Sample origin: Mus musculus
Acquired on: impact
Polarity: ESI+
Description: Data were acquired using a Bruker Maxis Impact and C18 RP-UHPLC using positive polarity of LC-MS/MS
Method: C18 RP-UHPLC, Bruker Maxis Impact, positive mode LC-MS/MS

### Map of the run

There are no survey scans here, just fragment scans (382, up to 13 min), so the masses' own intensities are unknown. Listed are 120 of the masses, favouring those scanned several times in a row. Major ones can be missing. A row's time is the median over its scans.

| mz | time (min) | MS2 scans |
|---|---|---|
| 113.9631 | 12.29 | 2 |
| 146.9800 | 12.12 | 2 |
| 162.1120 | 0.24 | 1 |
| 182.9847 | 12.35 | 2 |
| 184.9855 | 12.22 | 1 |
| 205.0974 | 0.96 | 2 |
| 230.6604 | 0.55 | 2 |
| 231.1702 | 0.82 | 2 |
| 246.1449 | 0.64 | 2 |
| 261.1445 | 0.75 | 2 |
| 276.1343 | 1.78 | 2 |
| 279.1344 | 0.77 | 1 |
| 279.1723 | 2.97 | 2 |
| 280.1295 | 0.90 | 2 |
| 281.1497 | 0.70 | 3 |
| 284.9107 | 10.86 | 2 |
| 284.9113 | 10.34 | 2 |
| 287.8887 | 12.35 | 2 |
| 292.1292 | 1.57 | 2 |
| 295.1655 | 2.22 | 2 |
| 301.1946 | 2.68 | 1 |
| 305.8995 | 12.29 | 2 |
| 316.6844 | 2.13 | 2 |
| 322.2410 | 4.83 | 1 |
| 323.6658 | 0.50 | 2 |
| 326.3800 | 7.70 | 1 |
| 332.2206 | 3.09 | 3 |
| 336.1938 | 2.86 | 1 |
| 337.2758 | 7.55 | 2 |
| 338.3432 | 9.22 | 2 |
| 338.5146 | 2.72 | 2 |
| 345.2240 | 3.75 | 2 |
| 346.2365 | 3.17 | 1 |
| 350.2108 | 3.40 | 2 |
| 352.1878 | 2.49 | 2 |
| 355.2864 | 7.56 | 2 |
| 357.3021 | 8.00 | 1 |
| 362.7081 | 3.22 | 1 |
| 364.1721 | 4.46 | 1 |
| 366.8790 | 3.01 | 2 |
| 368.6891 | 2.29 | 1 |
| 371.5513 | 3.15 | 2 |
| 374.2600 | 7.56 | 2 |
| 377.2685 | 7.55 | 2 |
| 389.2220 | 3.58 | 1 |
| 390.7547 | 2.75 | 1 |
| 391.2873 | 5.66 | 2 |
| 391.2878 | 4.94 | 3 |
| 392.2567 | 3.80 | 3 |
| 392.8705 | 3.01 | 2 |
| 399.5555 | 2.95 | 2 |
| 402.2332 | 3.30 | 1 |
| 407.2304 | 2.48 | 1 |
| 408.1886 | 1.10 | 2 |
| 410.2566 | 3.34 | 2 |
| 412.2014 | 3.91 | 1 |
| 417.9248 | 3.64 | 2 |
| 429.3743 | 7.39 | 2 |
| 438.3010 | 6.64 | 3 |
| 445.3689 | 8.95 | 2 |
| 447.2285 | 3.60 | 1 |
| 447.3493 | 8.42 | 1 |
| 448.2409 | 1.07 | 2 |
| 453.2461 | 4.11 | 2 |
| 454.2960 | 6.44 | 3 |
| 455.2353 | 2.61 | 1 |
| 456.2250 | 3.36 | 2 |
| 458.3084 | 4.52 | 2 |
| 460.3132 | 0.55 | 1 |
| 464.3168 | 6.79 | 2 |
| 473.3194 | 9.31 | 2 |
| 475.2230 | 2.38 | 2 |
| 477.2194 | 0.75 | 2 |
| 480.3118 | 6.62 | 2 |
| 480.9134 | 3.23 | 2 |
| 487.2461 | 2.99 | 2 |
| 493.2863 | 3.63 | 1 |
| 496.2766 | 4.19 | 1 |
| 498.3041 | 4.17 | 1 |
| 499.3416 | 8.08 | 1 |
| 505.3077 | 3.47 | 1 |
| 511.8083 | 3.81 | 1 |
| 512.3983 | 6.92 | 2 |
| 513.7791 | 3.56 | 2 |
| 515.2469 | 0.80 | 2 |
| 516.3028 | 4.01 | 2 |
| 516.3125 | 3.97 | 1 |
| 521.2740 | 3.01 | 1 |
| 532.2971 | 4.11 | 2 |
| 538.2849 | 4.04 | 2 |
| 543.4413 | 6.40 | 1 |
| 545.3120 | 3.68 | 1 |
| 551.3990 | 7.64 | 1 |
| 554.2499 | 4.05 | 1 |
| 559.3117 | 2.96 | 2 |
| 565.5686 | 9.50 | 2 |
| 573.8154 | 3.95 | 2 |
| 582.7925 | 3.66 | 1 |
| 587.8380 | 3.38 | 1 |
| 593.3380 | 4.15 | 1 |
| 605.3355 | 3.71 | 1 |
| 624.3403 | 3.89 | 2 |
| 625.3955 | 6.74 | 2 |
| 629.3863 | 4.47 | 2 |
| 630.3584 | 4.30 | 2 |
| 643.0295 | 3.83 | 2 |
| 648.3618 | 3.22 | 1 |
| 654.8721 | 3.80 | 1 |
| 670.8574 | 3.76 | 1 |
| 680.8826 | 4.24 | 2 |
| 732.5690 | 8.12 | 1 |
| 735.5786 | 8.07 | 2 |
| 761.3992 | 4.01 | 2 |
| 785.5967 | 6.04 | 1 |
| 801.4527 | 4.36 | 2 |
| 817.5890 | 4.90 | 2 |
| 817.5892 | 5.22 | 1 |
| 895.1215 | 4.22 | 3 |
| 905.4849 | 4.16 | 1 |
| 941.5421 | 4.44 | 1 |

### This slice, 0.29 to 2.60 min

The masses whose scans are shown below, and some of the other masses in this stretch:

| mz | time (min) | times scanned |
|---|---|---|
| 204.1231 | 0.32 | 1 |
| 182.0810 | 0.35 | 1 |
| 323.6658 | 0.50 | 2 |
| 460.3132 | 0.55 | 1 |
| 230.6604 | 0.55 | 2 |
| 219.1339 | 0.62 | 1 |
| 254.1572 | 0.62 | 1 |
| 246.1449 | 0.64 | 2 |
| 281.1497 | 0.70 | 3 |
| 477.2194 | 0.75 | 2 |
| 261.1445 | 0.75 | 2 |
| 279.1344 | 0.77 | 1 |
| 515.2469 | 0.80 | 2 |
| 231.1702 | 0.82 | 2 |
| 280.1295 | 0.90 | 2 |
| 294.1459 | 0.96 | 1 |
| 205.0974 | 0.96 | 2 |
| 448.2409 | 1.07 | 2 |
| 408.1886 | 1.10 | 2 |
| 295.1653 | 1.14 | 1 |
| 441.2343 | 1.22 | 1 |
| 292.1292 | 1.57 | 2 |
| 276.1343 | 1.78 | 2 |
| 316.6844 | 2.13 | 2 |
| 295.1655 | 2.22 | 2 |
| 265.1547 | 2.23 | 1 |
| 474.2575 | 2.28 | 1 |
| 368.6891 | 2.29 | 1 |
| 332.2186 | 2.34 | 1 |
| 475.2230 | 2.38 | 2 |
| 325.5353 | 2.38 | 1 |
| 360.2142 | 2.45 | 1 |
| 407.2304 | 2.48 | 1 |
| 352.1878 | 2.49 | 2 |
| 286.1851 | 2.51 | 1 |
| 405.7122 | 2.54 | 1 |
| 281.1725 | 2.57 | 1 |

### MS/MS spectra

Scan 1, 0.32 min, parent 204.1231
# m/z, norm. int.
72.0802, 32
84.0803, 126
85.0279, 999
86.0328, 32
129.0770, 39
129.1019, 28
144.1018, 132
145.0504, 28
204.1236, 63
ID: Ion formula C9H18NO4+; adduct and structure open.
Peak formulas, by exact mass: 204.1236: precursor; 144.1018: C7H14NO2+; 85.0279: C4H5O2+; 84.0803: C5H10N+

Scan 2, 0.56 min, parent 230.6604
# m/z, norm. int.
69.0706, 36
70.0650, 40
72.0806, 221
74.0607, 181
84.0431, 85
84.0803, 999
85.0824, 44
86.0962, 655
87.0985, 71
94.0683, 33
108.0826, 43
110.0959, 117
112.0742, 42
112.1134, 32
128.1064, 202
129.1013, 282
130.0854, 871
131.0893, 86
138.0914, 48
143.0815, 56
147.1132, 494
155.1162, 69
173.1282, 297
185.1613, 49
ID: No confident match or formula.

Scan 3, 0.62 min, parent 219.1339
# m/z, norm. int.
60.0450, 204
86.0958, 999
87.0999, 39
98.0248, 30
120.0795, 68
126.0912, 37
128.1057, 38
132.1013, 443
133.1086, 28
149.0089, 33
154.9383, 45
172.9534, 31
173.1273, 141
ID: Ion C9H19N2O4+, likely [M+H]+ of C9H18N2O4; structure open. Likely class: Carboxylic acids and derivatives.
Peak formulas, by exact mass: 132.1013: C6H14NO2+; 86.0958: C5H12N+; 60.0450: C2H6NO+

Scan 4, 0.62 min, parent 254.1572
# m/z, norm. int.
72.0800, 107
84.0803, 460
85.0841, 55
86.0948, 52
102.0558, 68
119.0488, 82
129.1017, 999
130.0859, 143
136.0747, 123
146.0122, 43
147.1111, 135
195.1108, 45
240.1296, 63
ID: Low-mass fragments fit 84.0803 C5H10N+, 72.0800 C4H10N+.

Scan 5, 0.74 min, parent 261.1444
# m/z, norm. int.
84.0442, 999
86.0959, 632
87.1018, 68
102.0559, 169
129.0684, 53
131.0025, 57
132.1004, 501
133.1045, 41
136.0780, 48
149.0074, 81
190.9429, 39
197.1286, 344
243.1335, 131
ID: Ion C11H21N2O5+, likely [M+H]+ of C11H20N2O5; structure open. Likely class: Carboxylic acids and derivatives.
Peak formulas, by exact mass: 243.1335: C11H19N2O4+; 197.1286: C10H17N2O2+; 102.0559: C4H8NO2+; 86.0959: C5H12N+; 84.0442: C4H6NO+
Candidates for C11H20N2O5 [M+H]+, with the chance of each: Glu-Leu, CC(C)CC(NC(=O)C(N)CCC(=O)O)C(=O)O (0.35); other (0.65)

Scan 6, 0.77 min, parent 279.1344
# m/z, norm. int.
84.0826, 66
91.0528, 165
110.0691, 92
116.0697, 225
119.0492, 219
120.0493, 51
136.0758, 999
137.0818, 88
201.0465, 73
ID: [M+H]+ of C14H18N2O4; a weak lead is tyrosyl-proline, NC(Cc1ccc(O)cc1)C(=O)N1CCCC1C(=O)O or something close to it. This scan alone may not settle the call.
Peak formulas, by exact mass: 136.0758: C8H10NO+; 119.0492: C8H7O+

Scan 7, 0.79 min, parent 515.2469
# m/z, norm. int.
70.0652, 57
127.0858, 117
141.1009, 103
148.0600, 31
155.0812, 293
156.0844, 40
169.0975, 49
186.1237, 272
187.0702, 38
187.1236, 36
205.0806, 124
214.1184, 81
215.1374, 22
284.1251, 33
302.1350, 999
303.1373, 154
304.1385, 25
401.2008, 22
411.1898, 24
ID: Ion C21H35N6O9+, likely [M+H]+ of C21H34N6O9; structure open. Likely class: Carboxylic acids and derivatives.
Peak formulas, by exact mass: 302.1350: C12H20N3O6+; 214.1184: C9H16N3O3+; 186.1237: C8H16N3O2+; 169.0975: C8H13N2O2+; 155.0812: C7H11N2O2+; 127.0858: C6H11N2O+; 70.0652: C4H8N+
Candidates for C21H34N6O9 [M+H]+, with the chance of each: CC(C)C(NC(=O)C(N)CC(N)=O)C(=O)N1CCCC1C(=O)NCC(=O)NC(CCC(=O)O)C(=O)O (in silico) (0.21); other (0.79)

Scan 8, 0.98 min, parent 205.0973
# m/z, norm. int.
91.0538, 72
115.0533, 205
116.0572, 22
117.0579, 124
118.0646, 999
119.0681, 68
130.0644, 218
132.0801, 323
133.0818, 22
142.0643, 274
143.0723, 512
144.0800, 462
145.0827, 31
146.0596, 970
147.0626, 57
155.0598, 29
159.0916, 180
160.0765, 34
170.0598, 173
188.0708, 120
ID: Tryptophan, C11H12N2O2, [M+H]+, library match (level 2). SMILES NC(Cc1c[nH]c2ccccc12)C(=O)O A positional isomer or stereoisomer could give the same spectrum. Belongs to Organoheterocyclic compounds > Indoles and derivatives.
Peak formulas, by exact mass: 188.0708: C11H10NO2+; 170.0598: C11H8NO+; 159.0916: C10H11N2+ tryptophan immonium; 146.0596: C9H8NO+; 144.0800: C10H10N+; 143.0723: C10H9N+•; 142.0643: C10H8N+; 132.0801: C9H10N+ (piece *Cc1c[nH]c2ccccc12); 130.0644: C9H8N+ indolylmethyl (quinolinium); 118.0646: C8H8N+ (piece *c1c[nH]c2ccccc12); 117.0579: C8H7N+•; 115.0533: C9H7+; 91.0538: C7H7+

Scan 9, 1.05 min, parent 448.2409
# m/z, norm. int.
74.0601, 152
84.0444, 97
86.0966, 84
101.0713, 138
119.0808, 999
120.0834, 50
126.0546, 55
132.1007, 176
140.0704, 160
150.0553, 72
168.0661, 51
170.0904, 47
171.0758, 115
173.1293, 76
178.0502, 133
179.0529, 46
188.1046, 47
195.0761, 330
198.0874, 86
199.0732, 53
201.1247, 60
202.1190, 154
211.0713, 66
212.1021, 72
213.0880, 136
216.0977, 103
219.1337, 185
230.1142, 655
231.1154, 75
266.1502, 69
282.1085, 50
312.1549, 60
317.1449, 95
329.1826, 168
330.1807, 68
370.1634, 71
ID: Ion C18H34N5O8+, likely [M+H]+ of C18H33N5O8; structure open.
Peak formulas, by exact mass: 329.1826: C14H25N4O5+; 317.1449: C12H21N4O6+; 312.1549: C14H22N3O5+; 266.1502: C13H20N3O3+; 230.1142: C9H16N3O4+; 219.1337: C9H19N2O4+; 216.0977: C8H14N3O4+; 213.0880: C9H13N2O4+; 212.1021: C9H14N3O3+; 211.0713: C9H11N2O4+; 202.1190: C8H16N3O3+; 198.0874: C8H12N3O3+; 195.0761: C9H11N2O3+; 178.0502: C9H8NO3+; 173.1293: C8H17N2O2+; 171.0758: C7H11N2O3+; 168.0661: C8H10NO3+; 150.0553: C8H8NO2+; 140.0704: C7H10NO2+; 126.0546: C6H8NO2+; 119.0808: C4H11N2O2+; 101.0713: C4H9N2O+; 86.0966: C5H12N+; 84.0444: C4H6NO+; 74.0601: C3H8NO+
Candidates for C18H33N5O8 [M+H]+, with the chance of each: CC(C)CC(NC(=O)C(CO)NC(=O)C(CCC(N)=O)NC(=O)C(N)C(C)O)C(=O)O (in silico) (0.15); CCC(C)C(NC(=O)C(CO)NC(=O)C(CCC(N)=O)NC(=O)C(N)C(C)O)C(=O)O (in silico) (0.05); other (0.80)

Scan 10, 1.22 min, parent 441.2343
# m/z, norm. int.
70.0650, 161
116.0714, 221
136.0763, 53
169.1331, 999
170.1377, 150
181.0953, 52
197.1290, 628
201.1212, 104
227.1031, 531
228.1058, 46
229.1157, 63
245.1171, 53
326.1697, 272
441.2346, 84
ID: Ion C20H33N4O7+, likely [M+H]+ of C20H32N4O7; structure open. Likely class: Polypeptides.
Peak formulas, by exact mass: 441.2346: precursor; 326.1697: C15H24N3O5+; 245.1171: C15H17O3+; 229.1157: C5H17N4O6+; 227.1031: C10H15N2O4+; 197.1290: C10H17N2O2+; 169.1331: C9H17N2O+; 136.0763: C8H10NO+; 116.0714: C5H10NO2+; 70.0650: C4H8N+
Candidates for C20H32N4O7 [M+H]+, with the chance of each: CC(C)C(NC(=O)C1CCCN1)C(=O)NC(CCC(=O)O)C(=O)N1CCCC1C(=O)O (in silico) (0.22); other (0.78)

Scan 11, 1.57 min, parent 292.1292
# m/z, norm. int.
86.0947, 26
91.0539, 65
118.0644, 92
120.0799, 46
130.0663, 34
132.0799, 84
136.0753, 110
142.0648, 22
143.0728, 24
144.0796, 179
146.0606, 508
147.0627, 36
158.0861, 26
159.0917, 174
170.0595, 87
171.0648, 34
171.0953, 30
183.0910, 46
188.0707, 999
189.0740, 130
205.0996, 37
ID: [M+H]+ of C14H17N3O4; a weak lead is NC(CO)C(=O)NC(Cc1c[nH]c2ccccc12)C(=O)O or something close to it. Likely class: Carboxylic acids and derivatives.
Peak formulas, by exact mass: 188.0707: C11H10NO2+; 183.0910: C12H11N2+; 170.0595: C11H8NO+; 159.0917: C10H11N2+; 146.0606: C9H8NO+; 136.0753: C8H10NO+; 132.0799: C9H10N+; 118.0644: C8H8N+; 91.0539: C7H7+

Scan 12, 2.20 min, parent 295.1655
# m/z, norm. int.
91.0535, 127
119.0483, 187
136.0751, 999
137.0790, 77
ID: [M+H]+ of C15H22N2O4: H-Tyr-Leu-OH, CC(C)CC(NC(=O)C(N)Cc1ccc(O)cc1)C(=O)O, or an isomer much like it. Likely class: Carboxylic acids and derivatives.
Peak formulas, by exact mass: 136.0751: C8H10NO+; 119.0483: C8H7O+; 91.0535: C7H7+
Candidates for C15H22N2O4 [M+H]+, with the chance of each: H-Tyr-Leu-OH, CC(C)CC(NC(=O)C(N)Cc1ccc(O)cc1)C(=O)O (0.41); H-Tyr-Ile-OH, CCC(C)C(NC(=O)C(N)Cc1ccc(O)cc1)C(=O)O (0.09); other (0.50)

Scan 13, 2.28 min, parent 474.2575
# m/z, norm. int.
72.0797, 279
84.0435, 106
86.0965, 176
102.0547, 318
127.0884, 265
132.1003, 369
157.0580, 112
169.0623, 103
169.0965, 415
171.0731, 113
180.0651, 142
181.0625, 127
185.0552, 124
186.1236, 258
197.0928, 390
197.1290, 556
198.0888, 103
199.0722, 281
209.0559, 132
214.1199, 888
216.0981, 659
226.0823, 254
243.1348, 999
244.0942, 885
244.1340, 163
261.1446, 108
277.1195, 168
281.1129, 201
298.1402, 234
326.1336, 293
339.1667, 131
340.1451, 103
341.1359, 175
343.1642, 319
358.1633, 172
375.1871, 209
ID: Ion C20H36N5O8+, likely [M+H]+ of C20H35N5O8; structure open.
Peak formulas, by exact mass: 375.1871: C15H27N4O7+; 341.1359: C15H21N2O7+; 340.1451: C10H22N5O8+; 339.1667: C15H23N4O5+; 326.1336: C14H20N3O6+; 298.1402: C13H20N3O5+; 281.1129: C13H17N2O5+; 261.1446: C11H21N2O5+; 244.1340: C15H18NO2+; 243.1348: C11H19N2O4+; 226.0823: C9H12N3O4+; 216.0981: C8H14N3O4+; 209.0559: C9H9N2O4+; 199.0722: C8H11N2O4+; 198.0888: C10H14O4+•; 197.1290: C10H17N2O2+; 197.0928: C9H13N2O3+; 186.1236: C8H16N3O2+; 185.0552: C7H9N2O4+; 180.0651: C9H10NO3+; 169.0965: C8H13N2O2+; 102.0547: C4H8NO2+; 86.0965: C5H12N+
Candidates for C20H35N5O8 [M+H]+, with the chance of each: CC(C)CC(NC(=O)C(CCC(=O)O)NC(=O)C(CC(N)=O)NC(=O)C(N)C(C)C)C(=O)O (in silico) (0.11); CCC(C)C(NC(=O)C(CCC(=O)O)NC(=O)C(CC(N)=O)NC(=O)C(N)C(C)C)C(=O)O (in silico) (0.04); other (0.85)

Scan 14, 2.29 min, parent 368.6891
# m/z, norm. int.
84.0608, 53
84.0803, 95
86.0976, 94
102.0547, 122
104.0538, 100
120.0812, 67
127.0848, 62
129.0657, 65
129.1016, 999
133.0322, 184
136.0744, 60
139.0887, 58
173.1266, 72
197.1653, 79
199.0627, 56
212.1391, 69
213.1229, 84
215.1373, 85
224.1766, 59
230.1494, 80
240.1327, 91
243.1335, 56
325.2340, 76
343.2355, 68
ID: Low-mass fragments fit 129.0657 C5H9N2O2+, 102.0547 C4H8NO2+, 84.0803 C5H10N+.

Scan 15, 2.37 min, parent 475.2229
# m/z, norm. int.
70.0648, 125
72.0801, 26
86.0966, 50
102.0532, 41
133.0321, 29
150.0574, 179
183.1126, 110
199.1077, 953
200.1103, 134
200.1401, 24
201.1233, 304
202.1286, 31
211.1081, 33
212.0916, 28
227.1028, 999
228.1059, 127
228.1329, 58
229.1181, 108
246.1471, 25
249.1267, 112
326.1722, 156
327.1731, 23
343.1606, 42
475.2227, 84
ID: Ion C20H35N4O7S+, likely [M+H]+ of C20H34N4O7S; structure open. Likely class: Polypeptides.
Peak formulas, by exact mass: 475.2227: precursor; 326.1722: C15H24N3O5+; 229.1181: C10H17N2O4+; 227.1028: C10H15N2O4+; 201.1233: C9H17N2O3+; 199.1077: C9H15N2O3+; 183.1126: C9H15N2O2+; 86.0966: C5H12N+; 70.0648: C4H8N+
Candidates for C20H34N4O7S [M+H]+, with the chance of each: CSCCC(NC(=O)C(NC(=O)C(CCC(=O)O)NC(=O)C1CCCN1)C(C)C)C(=O)O (in silico) (0.23); other (0.77)

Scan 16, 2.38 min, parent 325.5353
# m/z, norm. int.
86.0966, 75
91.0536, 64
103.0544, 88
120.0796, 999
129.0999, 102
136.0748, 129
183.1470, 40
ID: Low-mass fragments fit 103.0544 C8H7+, 91.0536 C7H7+, 86.0966 C5H12N+.

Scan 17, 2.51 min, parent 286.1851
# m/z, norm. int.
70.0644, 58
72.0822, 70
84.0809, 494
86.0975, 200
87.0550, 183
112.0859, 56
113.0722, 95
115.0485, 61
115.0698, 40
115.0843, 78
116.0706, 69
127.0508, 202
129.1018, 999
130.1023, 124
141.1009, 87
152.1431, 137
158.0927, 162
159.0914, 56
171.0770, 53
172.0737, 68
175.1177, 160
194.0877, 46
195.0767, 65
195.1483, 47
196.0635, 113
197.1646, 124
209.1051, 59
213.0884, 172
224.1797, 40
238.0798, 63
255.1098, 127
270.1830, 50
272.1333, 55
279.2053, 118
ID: Low-mass fragments fit 152.1431 C10H18N+, 116.0706 C5H10NO2+, 87.0550 C3H7N2O+, 84.0809 C5H10N+, 70.0644 C4H8N+.

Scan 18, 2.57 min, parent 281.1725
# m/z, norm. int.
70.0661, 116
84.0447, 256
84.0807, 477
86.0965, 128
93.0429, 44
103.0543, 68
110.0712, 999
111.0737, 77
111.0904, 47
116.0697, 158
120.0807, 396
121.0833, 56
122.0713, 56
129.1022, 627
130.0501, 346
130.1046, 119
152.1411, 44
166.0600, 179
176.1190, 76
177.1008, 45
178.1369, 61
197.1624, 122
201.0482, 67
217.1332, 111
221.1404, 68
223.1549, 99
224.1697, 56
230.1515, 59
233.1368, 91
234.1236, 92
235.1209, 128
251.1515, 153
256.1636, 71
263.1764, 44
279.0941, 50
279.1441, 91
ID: Low-mass fragments fit 110.0712 C5H8N3+, 86.0965 C5H12N+, 84.0807 C5H10N+, 70.0661 C4H8N+.

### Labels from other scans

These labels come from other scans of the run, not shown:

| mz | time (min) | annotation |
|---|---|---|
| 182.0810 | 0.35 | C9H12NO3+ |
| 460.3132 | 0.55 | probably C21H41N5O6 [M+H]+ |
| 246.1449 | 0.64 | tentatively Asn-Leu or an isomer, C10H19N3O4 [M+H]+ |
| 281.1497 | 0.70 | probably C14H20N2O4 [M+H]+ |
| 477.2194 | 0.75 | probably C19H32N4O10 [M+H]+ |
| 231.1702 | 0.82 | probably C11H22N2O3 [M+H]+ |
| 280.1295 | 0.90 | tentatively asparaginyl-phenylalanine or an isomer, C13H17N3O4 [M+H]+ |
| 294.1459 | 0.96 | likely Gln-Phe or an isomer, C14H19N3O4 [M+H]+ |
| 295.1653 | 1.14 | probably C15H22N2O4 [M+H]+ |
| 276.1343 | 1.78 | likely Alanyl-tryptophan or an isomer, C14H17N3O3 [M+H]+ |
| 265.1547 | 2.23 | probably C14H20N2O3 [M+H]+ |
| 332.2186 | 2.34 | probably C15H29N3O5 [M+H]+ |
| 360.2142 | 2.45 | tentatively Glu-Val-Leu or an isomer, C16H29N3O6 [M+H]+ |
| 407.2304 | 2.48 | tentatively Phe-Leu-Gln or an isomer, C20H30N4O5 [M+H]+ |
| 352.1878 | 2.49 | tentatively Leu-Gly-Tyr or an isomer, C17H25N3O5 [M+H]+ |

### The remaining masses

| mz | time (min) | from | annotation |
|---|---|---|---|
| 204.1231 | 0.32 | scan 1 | C9H18NO4+ |
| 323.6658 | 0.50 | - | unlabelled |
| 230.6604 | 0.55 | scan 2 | unlabelled |
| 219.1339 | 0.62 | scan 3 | probably C9H18N2O4 [M+H]+ |
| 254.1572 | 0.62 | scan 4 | unlabelled |
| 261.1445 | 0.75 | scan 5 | probably C11H20N2O5 [M+H]+ |
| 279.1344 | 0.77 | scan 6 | tentatively tyrosyl-proline or an isomer, C14H18N2O4 [M+H]+ |
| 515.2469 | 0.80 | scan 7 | probably C21H34N6O9 [M+H]+ |
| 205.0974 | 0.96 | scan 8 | putatively Tryptophan, C11H12N2O2 [M+H]+ |
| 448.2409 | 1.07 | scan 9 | probably C18H33N5O8 [M+H]+ |
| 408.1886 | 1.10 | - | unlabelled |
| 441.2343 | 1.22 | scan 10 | probably C20H32N4O7 [M+H]+ |
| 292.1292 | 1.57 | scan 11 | tentatively NC(CO)C(=O)NC(Cc1c[nH]c2ccccc12)C(=O)O or an isomer, C14H17N3O4 [M+H]+ |
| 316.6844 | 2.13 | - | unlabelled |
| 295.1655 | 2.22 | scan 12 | H-Tyr-Leu-OH or an isomer, C15H22N2O4 [M+H]+ |
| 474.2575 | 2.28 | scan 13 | probably C20H35N5O8 [M+H]+ |
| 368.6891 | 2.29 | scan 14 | unlabelled |
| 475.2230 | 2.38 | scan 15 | probably C20H34N4O7S [M+H]+ |
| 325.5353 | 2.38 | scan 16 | unlabelled |
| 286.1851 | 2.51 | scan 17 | unlabelled |
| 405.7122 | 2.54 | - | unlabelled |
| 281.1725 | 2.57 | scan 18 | unlabelled |